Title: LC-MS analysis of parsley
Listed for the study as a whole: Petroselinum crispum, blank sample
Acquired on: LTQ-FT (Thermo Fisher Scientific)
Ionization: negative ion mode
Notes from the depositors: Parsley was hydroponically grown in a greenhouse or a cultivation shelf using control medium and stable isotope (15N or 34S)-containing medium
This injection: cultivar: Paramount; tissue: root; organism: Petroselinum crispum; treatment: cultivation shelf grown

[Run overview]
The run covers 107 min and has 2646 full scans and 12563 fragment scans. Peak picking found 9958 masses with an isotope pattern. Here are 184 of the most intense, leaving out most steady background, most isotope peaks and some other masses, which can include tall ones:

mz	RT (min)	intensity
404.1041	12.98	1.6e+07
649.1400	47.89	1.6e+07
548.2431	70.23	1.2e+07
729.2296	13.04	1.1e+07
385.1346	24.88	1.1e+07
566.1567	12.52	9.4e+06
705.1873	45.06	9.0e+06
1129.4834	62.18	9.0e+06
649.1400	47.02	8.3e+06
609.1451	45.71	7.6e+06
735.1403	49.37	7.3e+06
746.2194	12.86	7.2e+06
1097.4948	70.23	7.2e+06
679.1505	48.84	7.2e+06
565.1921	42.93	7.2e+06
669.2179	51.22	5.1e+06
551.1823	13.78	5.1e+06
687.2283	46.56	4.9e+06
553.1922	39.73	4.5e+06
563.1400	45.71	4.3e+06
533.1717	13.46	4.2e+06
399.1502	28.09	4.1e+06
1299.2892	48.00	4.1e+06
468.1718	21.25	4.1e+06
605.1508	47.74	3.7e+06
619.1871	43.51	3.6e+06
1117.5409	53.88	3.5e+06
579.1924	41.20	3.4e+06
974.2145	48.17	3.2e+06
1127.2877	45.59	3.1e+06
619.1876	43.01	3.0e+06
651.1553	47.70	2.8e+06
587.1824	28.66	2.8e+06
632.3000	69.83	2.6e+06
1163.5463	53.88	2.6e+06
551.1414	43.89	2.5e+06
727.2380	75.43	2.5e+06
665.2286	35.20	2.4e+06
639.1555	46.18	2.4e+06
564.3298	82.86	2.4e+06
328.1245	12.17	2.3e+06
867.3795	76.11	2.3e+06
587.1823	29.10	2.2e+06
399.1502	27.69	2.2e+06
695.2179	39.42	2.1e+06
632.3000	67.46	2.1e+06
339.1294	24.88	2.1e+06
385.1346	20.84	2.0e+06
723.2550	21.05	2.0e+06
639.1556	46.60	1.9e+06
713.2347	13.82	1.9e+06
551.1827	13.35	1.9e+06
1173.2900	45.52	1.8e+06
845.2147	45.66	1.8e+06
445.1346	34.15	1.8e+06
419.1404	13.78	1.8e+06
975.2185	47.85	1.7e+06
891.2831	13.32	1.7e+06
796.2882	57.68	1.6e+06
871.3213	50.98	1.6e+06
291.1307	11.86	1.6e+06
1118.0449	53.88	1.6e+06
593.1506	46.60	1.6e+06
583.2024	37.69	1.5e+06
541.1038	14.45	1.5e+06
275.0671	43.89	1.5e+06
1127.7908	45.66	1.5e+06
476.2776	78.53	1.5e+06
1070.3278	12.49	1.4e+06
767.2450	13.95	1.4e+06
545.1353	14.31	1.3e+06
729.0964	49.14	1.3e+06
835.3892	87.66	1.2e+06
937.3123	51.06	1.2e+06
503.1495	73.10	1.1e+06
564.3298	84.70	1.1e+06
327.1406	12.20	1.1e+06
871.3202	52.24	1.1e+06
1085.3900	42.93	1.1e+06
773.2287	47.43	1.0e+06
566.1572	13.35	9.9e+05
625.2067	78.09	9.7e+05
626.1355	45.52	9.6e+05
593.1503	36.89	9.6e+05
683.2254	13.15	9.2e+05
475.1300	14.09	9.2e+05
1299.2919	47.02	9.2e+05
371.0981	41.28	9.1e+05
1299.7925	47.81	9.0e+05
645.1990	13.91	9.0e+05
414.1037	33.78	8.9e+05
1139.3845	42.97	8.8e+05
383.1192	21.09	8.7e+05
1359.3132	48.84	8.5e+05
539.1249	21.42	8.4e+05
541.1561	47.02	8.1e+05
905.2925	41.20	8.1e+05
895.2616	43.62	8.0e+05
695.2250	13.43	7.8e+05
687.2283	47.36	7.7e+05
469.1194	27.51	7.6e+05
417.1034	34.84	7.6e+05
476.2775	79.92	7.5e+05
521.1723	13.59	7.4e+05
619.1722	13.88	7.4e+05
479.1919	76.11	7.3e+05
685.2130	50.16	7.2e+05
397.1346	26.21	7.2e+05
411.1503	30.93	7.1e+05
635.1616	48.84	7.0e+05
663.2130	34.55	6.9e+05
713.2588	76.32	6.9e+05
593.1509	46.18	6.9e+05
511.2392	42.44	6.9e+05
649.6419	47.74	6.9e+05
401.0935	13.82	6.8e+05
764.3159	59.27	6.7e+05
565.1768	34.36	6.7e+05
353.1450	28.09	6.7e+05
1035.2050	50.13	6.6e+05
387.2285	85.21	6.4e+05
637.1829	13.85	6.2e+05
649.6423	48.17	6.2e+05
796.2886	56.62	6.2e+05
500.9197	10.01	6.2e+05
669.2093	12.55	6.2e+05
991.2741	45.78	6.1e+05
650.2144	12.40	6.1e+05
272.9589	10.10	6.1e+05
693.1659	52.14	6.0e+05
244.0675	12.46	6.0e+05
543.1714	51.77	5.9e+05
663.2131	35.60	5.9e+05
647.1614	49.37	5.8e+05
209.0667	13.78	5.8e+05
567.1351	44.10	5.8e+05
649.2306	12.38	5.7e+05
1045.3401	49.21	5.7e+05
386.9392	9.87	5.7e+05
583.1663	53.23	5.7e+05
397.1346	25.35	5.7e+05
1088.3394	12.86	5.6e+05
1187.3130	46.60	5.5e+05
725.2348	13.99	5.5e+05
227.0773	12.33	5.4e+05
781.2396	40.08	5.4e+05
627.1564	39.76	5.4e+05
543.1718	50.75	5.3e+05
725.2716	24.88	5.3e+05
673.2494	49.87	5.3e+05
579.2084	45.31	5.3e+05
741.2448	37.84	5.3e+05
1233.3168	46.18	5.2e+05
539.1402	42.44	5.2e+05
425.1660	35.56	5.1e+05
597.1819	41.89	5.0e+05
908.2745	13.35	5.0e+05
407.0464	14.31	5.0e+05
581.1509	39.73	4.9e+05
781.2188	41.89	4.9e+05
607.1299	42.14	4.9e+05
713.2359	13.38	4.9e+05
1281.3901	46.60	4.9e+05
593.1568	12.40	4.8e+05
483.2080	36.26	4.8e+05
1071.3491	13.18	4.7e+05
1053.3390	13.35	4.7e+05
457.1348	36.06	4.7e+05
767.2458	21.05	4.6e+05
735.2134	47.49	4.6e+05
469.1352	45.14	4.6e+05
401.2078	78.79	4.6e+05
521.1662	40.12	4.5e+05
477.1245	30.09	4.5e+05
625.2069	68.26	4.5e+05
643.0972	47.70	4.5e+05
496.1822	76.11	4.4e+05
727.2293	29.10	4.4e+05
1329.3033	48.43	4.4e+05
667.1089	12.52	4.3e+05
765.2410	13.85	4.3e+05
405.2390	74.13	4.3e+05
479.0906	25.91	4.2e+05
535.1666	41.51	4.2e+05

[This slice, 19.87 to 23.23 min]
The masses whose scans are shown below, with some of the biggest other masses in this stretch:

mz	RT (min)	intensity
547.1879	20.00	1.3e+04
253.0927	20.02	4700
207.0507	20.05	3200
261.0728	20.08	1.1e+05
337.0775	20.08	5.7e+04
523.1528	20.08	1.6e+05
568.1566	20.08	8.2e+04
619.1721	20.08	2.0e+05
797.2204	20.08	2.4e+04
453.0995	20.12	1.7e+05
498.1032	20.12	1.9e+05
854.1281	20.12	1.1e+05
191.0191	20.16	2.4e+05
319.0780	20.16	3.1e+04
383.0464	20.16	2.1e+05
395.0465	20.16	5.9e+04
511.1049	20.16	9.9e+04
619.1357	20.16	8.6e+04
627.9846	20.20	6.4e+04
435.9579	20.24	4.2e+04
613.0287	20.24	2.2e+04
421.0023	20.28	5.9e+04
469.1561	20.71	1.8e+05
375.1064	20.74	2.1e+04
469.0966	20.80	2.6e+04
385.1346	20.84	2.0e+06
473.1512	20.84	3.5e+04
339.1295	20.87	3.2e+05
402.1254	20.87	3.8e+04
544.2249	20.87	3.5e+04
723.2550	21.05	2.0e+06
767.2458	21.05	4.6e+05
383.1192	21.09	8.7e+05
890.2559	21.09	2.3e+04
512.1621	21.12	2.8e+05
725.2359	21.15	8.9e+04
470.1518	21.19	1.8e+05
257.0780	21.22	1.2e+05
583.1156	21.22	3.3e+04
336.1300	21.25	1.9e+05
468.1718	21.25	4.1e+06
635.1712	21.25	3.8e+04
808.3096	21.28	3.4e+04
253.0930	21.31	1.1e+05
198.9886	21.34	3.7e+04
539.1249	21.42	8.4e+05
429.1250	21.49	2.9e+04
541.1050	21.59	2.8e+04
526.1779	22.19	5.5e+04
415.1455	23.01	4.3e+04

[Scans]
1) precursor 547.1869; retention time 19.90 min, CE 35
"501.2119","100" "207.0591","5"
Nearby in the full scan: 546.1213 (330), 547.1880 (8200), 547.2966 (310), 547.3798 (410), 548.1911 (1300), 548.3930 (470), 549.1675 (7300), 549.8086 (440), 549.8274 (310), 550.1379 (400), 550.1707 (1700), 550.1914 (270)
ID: Formula candidates: C25H31N4O8S-, score 0.09. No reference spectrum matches.

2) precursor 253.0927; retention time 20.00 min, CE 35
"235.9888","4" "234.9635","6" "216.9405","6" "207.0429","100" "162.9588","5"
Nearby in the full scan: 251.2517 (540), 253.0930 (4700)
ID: Best ion formula, uncertain: C9H17O8-. A better scan would help confirm this. Some main peaks are unassigned, so the spectrum may be mixed.

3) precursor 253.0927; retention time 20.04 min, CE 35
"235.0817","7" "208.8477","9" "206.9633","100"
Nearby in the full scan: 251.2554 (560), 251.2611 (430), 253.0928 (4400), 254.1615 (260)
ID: Best ion formula, uncertain: C9H17O8-. Some main peaks are unassigned, so the spectrum may be mixed.

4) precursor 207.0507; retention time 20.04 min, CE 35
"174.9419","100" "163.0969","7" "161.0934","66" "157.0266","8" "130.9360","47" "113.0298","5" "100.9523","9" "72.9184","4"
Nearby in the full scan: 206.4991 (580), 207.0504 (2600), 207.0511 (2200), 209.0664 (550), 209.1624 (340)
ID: Best ion formula, uncertain: C7H11O7-. Some main peaks are unassigned, so the spectrum may be mixed. The spectrum may be mixed.

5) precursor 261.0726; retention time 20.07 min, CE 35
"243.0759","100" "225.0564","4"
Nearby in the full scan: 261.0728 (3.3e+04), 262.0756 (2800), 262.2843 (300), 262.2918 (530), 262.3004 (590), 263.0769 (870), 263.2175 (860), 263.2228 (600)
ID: Composition C9H13N2O7-; not identified further. A better scan would help confirm this. Some main peaks are unassigned, so the spectrum may be mixed.

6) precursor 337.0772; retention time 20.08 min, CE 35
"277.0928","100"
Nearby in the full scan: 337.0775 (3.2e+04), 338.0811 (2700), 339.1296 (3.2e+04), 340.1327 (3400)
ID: [M-H]- of C12H18O11; a weak lead is ascorbyl glucoside, O=C1OC(C(O)CO)C(O)=C1OC1OC(CO)C(O)C(O)C1O or something close to it. A better scan would help confirm this.

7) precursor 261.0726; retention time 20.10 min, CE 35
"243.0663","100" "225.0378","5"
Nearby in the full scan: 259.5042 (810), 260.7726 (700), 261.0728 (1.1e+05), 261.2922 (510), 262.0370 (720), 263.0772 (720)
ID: Composition C9H13N2O7-; not identified further. A better scan would help confirm this. Some main peaks are unassigned, so the spectrum may be mixed.

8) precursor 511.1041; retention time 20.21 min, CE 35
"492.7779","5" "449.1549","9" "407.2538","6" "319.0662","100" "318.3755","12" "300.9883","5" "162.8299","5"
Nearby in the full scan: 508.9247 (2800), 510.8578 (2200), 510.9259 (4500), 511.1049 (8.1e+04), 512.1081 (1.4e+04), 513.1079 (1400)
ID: Formula candidates: C17H23N2O16-, score 0.18. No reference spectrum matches.

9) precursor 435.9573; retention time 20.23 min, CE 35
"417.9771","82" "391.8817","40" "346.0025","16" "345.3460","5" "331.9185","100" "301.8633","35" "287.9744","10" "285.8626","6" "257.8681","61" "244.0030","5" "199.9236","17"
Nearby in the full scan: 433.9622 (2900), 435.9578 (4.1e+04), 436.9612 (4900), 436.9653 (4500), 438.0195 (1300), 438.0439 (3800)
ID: Likely inorganic or metal-containing ion.

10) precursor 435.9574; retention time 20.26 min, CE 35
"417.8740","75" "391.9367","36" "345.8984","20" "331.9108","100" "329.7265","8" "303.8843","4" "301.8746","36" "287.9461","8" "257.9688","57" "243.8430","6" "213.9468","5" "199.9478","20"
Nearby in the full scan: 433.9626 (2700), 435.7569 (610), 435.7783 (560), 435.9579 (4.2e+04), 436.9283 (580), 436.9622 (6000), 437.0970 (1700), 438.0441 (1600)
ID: Likely inorganic or metal-containing ion.

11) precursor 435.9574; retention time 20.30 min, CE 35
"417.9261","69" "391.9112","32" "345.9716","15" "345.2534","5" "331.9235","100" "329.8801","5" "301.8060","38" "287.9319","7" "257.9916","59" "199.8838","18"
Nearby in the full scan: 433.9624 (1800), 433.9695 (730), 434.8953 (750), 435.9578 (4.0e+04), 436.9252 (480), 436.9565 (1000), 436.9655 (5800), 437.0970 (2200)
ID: Likely inorganic or metal-containing ion.

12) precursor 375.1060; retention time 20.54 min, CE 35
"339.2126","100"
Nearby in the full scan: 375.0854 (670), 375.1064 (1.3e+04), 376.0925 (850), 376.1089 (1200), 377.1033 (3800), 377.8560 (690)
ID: Best ion formula, uncertain: C13H24ClO10-. Another ion of the same compound would help confirm this. Some main peaks are unassigned, so the spectrum may be mixed.

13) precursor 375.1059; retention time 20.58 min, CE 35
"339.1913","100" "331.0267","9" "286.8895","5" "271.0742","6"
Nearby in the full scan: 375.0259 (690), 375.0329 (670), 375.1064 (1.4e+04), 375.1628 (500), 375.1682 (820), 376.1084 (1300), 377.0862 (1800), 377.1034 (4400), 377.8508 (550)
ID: Best ion formula, uncertain: C13H24ClO10-. Another ion of the same compound would help confirm this. Some main peaks are unassigned, so the spectrum may be mixed.

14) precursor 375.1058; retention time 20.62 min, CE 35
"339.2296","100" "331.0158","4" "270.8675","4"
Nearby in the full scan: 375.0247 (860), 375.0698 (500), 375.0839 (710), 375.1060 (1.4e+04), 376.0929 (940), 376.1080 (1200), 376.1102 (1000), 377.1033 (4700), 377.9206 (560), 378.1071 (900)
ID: Best ion formula, uncertain: C13H24ClO10-. Another ion of the same compound would help confirm this. Some main peaks are unassigned, so the spectrum may be mixed.

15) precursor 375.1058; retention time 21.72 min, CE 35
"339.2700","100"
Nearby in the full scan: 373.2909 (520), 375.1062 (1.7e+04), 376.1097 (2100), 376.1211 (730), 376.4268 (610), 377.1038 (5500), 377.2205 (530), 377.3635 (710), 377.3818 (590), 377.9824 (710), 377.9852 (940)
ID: Best ion formula, uncertain: C13H24ClO10-. Another ion of the same compound would help confirm this. Some main peaks are unassigned, so the spectrum may be mixed.

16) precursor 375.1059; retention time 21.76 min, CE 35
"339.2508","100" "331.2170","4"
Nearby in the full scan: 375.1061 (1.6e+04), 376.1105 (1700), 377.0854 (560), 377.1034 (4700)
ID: Best ion formula, uncertain: C13H24ClO10-. Another ion of the same compound would help confirm this. Some main peaks are unassigned, so the spectrum may be mixed.

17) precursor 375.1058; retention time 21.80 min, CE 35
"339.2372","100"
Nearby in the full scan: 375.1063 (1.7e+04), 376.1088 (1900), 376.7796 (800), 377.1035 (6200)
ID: Best ion formula, uncertain: C13H24ClO10-. Another ion of the same compound would help confirm this. Some main peaks are unassigned, so the spectrum may be mixed.

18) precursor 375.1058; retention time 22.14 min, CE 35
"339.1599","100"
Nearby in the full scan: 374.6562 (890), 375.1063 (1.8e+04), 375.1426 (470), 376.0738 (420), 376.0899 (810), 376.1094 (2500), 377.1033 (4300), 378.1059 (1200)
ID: Best ion formula, uncertain: C13H24ClO10-. Another ion of the same compound would help confirm this. Some main peaks are unassigned, so the spectrum may be mixed.

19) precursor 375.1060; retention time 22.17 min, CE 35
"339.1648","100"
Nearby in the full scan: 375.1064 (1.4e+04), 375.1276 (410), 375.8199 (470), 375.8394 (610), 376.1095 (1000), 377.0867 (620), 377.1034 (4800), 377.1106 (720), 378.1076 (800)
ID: Best ion formula, uncertain: C13H24ClO10-. Another ion of the same compound would help confirm this. Some main peaks are unassigned, so the spectrum may be mixed.

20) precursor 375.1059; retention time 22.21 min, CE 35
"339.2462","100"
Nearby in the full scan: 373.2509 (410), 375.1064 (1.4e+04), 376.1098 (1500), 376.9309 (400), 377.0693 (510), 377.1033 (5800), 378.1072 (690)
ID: Best ion formula, uncertain: C13H24ClO10-. Another ion of the same compound would help confirm this. Some main peaks are unassigned, so the spectrum may be mixed.

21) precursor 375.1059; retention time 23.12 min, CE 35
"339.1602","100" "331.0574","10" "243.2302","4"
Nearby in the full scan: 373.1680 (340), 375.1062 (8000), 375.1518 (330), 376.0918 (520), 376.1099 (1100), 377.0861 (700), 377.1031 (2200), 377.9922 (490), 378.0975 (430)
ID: Best ion formula, uncertain: C13H24ClO10-. Another ion of the same compound would help confirm this. Some main peaks are unassigned, so the spectrum may be mixed.

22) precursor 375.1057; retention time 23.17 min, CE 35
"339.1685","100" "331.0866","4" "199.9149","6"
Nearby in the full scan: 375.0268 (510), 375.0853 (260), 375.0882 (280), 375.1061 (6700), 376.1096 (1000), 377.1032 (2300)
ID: Best ion formula, uncertain: C13H24ClO10-. Another ion of the same compound would help confirm this. Some main peaks are unassigned, so the spectrum may be mixed.

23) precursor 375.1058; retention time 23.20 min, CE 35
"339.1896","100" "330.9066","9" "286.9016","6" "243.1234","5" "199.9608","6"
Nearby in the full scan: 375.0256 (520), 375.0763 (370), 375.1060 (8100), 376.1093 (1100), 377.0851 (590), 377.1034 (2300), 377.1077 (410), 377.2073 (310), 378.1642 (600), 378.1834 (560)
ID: Best ion formula, uncertain: C13H24ClO10-. Another ion of the same compound would help confirm this. Some main peaks are unassigned, so the spectrum may be mixed.

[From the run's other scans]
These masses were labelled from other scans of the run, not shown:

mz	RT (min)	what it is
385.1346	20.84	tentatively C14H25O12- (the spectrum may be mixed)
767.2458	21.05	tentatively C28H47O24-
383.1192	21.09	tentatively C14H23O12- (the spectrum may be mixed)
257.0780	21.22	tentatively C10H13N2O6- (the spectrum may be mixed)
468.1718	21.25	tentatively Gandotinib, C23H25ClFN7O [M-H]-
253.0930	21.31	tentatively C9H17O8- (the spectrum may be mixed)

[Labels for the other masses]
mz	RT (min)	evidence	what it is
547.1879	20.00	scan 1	unassigned
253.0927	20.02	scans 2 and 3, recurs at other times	tentatively C9H17O8- (the spectrum may be mixed) (perhaps background, or a peak's tail)
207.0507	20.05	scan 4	tentatively C7H11O7- (the spectrum may be mixed)
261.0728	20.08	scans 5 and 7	probably C9H13N2O7- (the spectrum may be mixed)
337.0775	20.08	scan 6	tentatively ascorbyl glucoside or an isomer, C12H18O11 [M-H]-
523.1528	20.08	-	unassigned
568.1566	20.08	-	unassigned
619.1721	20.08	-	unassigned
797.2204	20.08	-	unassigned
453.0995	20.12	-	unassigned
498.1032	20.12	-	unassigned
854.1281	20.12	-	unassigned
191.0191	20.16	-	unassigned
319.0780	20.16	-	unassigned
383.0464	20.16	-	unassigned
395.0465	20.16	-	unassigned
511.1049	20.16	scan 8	unassigned
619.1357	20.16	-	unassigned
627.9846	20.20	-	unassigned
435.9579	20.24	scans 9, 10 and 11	probably an inorganic or metal-containing ion
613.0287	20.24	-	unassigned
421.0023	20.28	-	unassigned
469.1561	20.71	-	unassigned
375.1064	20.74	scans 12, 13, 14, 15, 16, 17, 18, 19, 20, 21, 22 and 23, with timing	probably [M+Cl]- of the molecule that gives 385.1346 (tentatively C13H24O10)
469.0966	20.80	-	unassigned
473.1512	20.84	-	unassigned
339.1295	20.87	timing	probably [M-H]- of the molecule that gives 385.1346 (tentatively C13H24O10)
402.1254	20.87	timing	probably [M+NO3]- of the molecule that gives 385.1346 (tentatively C13H24O10)
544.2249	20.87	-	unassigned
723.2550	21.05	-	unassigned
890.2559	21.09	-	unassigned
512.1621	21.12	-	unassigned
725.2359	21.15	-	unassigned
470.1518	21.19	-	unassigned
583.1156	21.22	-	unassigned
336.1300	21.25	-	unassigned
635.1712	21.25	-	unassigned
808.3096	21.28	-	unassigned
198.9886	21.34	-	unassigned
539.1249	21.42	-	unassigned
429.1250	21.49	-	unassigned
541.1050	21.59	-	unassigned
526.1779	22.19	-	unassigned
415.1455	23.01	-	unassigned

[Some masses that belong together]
- At 20.84 min, 4 masses probably come from one molecule, C13H24O10: 385.1346 [M+HCOO]-, 339.1295 [M-H]-, 375.1064 [M+Cl]- and 402.1254 [M+NO3]-.